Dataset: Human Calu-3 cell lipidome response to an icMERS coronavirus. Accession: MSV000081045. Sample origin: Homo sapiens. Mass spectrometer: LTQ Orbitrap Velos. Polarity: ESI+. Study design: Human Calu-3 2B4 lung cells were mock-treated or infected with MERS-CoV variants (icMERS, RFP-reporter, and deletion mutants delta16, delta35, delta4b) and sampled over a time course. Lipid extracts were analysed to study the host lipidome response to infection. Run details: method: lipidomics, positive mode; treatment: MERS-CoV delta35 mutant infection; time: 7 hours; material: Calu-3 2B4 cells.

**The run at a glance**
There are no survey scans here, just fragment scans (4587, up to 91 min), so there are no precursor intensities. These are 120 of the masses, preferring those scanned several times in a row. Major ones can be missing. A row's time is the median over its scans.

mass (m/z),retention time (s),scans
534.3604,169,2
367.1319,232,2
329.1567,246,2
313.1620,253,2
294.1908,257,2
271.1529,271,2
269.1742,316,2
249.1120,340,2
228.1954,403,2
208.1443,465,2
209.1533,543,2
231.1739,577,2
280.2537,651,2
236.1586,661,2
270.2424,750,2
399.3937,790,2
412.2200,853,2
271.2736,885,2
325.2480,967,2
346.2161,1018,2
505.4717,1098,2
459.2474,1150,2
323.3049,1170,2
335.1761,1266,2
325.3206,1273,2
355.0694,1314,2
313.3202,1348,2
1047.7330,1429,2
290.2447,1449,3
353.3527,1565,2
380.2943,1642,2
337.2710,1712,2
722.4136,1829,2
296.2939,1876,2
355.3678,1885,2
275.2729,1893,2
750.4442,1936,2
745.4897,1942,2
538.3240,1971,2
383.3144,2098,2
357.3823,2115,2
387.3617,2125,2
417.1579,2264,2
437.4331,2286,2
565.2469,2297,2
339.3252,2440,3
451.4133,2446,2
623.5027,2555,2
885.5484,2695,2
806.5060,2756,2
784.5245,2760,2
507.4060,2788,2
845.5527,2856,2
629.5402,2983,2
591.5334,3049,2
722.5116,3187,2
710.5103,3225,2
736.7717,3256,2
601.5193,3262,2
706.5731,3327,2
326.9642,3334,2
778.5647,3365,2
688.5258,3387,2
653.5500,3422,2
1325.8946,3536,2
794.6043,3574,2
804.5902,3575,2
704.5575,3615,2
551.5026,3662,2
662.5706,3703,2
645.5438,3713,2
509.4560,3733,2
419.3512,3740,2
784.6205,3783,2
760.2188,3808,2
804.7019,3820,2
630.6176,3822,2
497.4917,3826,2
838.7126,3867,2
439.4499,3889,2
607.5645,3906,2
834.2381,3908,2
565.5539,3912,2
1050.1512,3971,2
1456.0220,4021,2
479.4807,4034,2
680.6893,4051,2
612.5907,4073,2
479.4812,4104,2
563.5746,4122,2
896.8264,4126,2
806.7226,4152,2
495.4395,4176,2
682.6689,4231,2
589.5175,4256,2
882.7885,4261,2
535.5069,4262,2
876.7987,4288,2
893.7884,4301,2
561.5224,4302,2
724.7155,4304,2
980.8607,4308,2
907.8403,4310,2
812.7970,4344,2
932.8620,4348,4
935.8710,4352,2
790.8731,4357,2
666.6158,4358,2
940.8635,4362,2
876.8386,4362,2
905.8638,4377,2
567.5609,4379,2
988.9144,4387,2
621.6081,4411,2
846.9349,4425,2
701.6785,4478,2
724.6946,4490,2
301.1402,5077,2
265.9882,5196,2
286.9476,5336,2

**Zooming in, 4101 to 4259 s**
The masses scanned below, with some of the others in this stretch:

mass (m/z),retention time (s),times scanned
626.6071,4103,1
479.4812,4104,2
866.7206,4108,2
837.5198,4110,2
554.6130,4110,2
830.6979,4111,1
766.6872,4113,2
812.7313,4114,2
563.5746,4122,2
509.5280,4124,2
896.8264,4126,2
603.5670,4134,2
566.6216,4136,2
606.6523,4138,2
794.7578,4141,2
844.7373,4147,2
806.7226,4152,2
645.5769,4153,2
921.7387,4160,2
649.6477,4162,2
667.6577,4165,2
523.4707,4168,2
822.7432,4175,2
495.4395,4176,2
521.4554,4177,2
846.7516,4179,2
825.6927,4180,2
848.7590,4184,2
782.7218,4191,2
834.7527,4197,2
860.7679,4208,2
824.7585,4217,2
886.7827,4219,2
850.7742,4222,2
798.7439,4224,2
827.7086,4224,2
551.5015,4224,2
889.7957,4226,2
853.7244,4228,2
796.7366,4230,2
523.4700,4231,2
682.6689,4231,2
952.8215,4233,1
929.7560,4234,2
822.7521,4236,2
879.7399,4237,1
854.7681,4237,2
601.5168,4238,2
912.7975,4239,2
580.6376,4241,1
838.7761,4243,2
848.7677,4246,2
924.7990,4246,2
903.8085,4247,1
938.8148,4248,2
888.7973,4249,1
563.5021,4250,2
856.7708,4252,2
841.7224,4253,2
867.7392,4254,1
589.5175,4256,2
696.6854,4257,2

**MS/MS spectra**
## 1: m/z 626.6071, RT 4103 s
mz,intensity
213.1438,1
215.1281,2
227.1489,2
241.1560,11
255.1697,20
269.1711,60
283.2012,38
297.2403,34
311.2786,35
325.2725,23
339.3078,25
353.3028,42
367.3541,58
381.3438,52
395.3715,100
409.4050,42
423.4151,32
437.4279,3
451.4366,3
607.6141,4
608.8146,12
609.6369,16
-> Tentative composition C39H80NO4+. Much of the strong signal is not assigned to this ion.

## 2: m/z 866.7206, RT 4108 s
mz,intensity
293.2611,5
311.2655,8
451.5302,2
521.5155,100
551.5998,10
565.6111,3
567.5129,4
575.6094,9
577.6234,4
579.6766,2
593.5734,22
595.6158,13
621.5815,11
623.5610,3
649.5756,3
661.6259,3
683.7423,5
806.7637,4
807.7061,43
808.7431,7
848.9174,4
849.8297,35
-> Tentative composition C55H96NO6+.
Peaks:
  595.6158 C43H79+
  621.5815 C40H77O4+
  807.7061 C53H93NO4+•

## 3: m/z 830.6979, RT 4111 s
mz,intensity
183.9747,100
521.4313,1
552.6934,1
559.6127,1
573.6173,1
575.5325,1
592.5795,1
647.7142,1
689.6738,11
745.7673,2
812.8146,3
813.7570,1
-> Tentative composition C48H97NO7P+. This scan alone may not settle the call. Much of the strong signal is not assigned to this ion.

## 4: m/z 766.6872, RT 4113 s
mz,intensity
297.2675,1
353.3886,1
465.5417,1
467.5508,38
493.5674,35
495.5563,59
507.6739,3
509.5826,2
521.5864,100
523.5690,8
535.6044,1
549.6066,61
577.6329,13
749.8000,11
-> The ion is C47H92NO6+. This scan alone may not settle the call.

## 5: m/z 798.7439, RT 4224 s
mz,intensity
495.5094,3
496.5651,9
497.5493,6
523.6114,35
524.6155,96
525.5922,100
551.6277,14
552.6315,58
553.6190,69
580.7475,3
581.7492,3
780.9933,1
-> Tentative composition C49H98NO6+. The selected precursor is its M+2 isotope peak.

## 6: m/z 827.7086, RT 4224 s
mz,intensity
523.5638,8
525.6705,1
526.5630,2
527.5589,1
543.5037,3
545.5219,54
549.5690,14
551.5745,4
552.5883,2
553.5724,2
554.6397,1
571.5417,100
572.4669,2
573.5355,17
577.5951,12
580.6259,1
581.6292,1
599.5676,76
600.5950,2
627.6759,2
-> The ion is C51H96NaO6+. This scan alone may not settle the call.

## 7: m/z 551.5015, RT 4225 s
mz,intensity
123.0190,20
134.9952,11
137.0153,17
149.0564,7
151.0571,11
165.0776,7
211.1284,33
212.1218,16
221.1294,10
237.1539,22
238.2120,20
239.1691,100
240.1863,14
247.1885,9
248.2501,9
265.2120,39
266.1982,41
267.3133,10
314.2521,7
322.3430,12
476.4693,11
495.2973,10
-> Tentative composition C35H67O4+. This scan alone may not settle the call. Much of the strong signal is not assigned to this ion.

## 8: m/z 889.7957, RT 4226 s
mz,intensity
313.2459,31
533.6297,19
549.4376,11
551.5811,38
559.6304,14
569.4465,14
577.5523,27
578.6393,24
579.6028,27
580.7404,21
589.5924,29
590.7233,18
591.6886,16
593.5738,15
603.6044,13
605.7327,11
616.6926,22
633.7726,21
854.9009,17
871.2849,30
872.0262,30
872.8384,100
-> Tentative composition C55H105N2O6+. This ion alone may not settle the call.

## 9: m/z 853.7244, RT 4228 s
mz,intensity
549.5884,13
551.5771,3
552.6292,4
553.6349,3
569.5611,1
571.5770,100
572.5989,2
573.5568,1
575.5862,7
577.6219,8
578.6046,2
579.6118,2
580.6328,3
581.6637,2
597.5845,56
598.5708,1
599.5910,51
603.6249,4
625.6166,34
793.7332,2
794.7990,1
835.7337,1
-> The ion is C53H98NaO6+. This scan alone may not settle the call.

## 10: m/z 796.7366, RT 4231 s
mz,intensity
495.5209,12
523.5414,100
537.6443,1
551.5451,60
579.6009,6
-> Tentative composition C49H98NO6+. This scan alone may not settle the call.

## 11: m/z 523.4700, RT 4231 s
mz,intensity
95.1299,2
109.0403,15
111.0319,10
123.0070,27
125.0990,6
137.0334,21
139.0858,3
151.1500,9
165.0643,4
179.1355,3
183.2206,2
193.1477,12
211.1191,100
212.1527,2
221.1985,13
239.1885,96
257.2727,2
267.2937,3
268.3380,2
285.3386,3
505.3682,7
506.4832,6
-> The ion is C33H63O4+. This scan alone may not settle the call. Much of the strong signal is not assigned to this ion.

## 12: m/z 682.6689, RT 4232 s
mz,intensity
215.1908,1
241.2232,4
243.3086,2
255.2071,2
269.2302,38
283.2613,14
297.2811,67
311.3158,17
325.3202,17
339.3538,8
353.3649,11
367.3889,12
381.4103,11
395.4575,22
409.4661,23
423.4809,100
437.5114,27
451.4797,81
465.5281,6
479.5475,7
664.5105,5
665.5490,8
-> Tentative composition C43H88NO4+.

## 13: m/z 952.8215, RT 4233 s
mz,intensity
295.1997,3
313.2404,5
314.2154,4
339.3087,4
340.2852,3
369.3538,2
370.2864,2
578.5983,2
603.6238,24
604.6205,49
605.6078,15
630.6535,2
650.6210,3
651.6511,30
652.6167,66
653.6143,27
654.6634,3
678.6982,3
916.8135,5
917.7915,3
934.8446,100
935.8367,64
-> Tentative composition C61H108NO6+. The selected precursor is its M+2 isotope peak.

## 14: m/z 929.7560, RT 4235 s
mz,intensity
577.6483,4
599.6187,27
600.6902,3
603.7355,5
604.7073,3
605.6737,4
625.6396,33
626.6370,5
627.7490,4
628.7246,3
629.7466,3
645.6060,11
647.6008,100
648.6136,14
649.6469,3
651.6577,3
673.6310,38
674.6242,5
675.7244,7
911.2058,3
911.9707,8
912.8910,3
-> The ion is C59H102NaO6+. This scan alone may not settle the call.

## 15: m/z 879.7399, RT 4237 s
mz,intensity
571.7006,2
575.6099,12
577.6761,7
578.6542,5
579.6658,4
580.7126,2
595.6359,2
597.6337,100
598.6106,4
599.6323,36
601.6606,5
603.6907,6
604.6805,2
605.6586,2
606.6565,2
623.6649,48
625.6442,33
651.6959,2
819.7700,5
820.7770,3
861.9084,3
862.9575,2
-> The ion is C55H100NaO6+. This scan alone may not settle the call.

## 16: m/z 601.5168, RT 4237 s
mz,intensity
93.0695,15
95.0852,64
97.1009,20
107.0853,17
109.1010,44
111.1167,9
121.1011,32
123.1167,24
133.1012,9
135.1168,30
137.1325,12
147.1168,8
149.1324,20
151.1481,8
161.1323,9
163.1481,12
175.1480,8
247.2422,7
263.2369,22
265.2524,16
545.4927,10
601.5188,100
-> Likely formula C39H70O5 ([M+H-H2O]+, ion C39H69O4+).
Peaks:
  93.0695 C7H9+
  95.0852 C7H11+
  97.1009 C7H13+
  107.0853 C8H11+
  109.1010 C8H13+
  111.1167 C8H15+
  121.1011 C9H13+
  123.1167 C9H15+
  133.1012 C10H13+
  135.1168 C10H15+
  137.1325 C10H17+
  147.1168 C11H15+
  149.1324 C11H17+
  151.1481 C11H19+
  161.1323 C12H17+
  163.1481 C12H19+
  175.1480 C13H19+
  247.2422 C18H31+
  263.2369 C18H31O+
  265.2524 C18H33O+
  545.4927 C36H65O3+ (C3H4O lost)
  601.5188 precursor

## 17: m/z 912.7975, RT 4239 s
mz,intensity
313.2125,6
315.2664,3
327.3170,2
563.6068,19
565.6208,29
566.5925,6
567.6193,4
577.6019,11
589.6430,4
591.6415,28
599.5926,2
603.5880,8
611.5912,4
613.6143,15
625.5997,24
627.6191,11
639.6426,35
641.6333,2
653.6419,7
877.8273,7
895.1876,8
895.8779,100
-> Tentative composition C58H106NO6+.

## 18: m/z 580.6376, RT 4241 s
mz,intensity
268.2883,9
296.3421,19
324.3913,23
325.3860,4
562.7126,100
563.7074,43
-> Reads as inorganic or metal-containing ion.

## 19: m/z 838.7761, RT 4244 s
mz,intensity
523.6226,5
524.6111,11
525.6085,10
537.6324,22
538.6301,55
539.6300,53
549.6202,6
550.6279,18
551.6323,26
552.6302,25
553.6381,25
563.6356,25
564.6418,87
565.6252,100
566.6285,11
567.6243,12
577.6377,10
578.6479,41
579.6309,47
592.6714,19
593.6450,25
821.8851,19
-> Tentative composition C52H102NO6+. The selected precursor is its M+2 isotope peak.

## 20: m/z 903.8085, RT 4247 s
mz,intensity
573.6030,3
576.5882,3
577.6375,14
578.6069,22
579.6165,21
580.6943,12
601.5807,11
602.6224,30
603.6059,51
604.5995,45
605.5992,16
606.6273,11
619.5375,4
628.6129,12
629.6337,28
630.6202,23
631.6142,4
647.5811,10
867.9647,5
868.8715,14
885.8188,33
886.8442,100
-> Tentative composition C56H107N2O6+. This ion alone may not settle the call.

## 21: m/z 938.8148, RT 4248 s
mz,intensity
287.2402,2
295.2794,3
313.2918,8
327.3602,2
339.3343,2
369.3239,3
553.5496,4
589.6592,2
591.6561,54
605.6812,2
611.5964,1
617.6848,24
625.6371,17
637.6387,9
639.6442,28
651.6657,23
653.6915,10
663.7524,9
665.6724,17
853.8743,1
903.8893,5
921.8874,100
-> Tentative composition C60H108NO6+.

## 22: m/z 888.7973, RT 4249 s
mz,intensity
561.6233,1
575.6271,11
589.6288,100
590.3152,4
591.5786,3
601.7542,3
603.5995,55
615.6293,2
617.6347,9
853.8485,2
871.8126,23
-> Tentative composition C56H106NO6+.
Peaks:
  589.6288 C41H81O+

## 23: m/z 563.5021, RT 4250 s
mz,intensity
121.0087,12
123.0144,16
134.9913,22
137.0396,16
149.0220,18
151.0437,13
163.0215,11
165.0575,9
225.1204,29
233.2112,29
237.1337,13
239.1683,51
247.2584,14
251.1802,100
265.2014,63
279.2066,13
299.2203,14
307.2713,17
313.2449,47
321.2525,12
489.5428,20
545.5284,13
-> The ion is C36H67O4+. This scan alone may not settle the call.

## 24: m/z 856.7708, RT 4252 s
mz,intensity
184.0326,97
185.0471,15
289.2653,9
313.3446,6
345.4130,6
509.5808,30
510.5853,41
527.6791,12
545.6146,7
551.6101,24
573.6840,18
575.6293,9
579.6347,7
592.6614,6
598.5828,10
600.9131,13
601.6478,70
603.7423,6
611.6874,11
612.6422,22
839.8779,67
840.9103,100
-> Tentative composition C55H102NO5+. This scan alone may not settle the call.

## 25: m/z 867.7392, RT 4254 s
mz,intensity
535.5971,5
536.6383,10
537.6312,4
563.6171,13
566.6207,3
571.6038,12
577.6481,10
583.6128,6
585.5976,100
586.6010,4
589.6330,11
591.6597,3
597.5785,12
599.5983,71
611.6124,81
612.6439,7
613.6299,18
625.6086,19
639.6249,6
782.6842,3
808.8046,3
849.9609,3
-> Likely formula C54H100O6 ([M+Na]+, ion C54H100NaO6+). This scan alone may not settle the call.
Peaks:
  585.5976 C41H77O+
  599.5983 C38H79O4+
  611.6124 C43H79O+
  613.6299 C43H81O+

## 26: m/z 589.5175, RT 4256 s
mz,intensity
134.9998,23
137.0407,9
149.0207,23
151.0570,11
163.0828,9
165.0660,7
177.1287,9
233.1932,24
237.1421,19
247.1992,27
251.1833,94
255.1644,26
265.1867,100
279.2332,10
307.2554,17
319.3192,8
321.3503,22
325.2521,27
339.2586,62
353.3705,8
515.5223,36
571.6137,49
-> The ion is C38H69O4+. This scan alone may not settle the call. Much of the strong signal is not assigned to this ion.

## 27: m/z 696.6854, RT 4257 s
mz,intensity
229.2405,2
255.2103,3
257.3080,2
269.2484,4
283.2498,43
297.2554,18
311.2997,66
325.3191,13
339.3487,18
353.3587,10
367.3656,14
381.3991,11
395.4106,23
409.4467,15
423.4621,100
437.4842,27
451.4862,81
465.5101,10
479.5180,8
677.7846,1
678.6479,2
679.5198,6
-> Tentative composition C44H90NO4+. This scan alone may not settle the call.

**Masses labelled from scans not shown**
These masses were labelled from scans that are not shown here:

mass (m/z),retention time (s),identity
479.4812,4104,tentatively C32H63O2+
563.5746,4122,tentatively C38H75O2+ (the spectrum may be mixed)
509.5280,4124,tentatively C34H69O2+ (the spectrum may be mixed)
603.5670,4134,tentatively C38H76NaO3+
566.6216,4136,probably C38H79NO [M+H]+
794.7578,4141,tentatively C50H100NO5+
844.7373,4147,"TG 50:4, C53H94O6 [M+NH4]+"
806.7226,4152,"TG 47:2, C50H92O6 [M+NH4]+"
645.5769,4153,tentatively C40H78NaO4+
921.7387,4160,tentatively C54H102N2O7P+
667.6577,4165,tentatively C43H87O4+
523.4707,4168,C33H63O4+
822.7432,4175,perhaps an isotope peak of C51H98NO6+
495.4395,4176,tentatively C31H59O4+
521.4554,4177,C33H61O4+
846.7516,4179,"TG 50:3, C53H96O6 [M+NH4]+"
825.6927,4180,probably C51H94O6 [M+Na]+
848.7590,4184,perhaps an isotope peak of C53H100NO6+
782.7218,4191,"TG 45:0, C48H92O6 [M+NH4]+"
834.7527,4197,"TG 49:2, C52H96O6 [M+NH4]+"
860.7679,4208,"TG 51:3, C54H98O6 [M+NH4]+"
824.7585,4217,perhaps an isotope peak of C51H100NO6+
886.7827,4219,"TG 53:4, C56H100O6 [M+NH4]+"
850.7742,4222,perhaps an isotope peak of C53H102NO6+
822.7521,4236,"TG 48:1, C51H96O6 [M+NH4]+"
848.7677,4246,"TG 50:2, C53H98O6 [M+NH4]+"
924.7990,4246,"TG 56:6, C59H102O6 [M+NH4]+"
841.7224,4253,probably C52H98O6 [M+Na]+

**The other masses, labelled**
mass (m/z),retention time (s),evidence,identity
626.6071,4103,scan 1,tentatively C39H80NO4+ (the spectrum may be mixed)
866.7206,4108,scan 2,tentatively C55H96NO6+
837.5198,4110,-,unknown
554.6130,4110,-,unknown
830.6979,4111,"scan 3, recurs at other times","tentatively C48H97NO7P+ (the spectrum may be mixed) (perhaps background, or a peak's tail)"
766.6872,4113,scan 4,probably C47H92NO6+
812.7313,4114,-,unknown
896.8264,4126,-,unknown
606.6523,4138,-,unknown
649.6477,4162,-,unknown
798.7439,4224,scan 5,perhaps an isotope peak of C49H98NO6+
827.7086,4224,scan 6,probably C51H96NaO6+
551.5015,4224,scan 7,tentatively C35H67O4+ (the spectrum may be mixed)
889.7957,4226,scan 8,tentatively C55H105N2O6+
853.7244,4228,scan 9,probably C53H98NaO6+
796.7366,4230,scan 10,tentatively C49H98NO6+
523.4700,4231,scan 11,probably C33H63O4+ (the spectrum may be mixed)
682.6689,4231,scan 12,tentatively C43H88NO4+
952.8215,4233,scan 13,perhaps an isotope peak of C61H108NO6+
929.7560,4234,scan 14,probably C59H102NaO6+
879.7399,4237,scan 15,probably C55H100NaO6+
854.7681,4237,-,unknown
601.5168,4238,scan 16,probably C39H70O5 [M+H-H2O]+
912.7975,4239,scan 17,tentatively C58H106NO6+
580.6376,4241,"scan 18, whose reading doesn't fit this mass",unknown
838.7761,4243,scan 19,perhaps an isotope peak of C52H102NO6+
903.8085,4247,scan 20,tentatively C56H107N2O6+
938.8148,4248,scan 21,tentatively C60H108NO6+
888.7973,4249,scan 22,tentatively C56H106NO6+
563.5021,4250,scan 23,probably C36H67O4+
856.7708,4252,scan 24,tentatively C55H102NO5+
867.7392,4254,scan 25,probably C54H100O6 [M+Na]+
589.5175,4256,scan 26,probably C38H69O4+ (the spectrum may be mixed)
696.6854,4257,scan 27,tentatively C44H90NO4+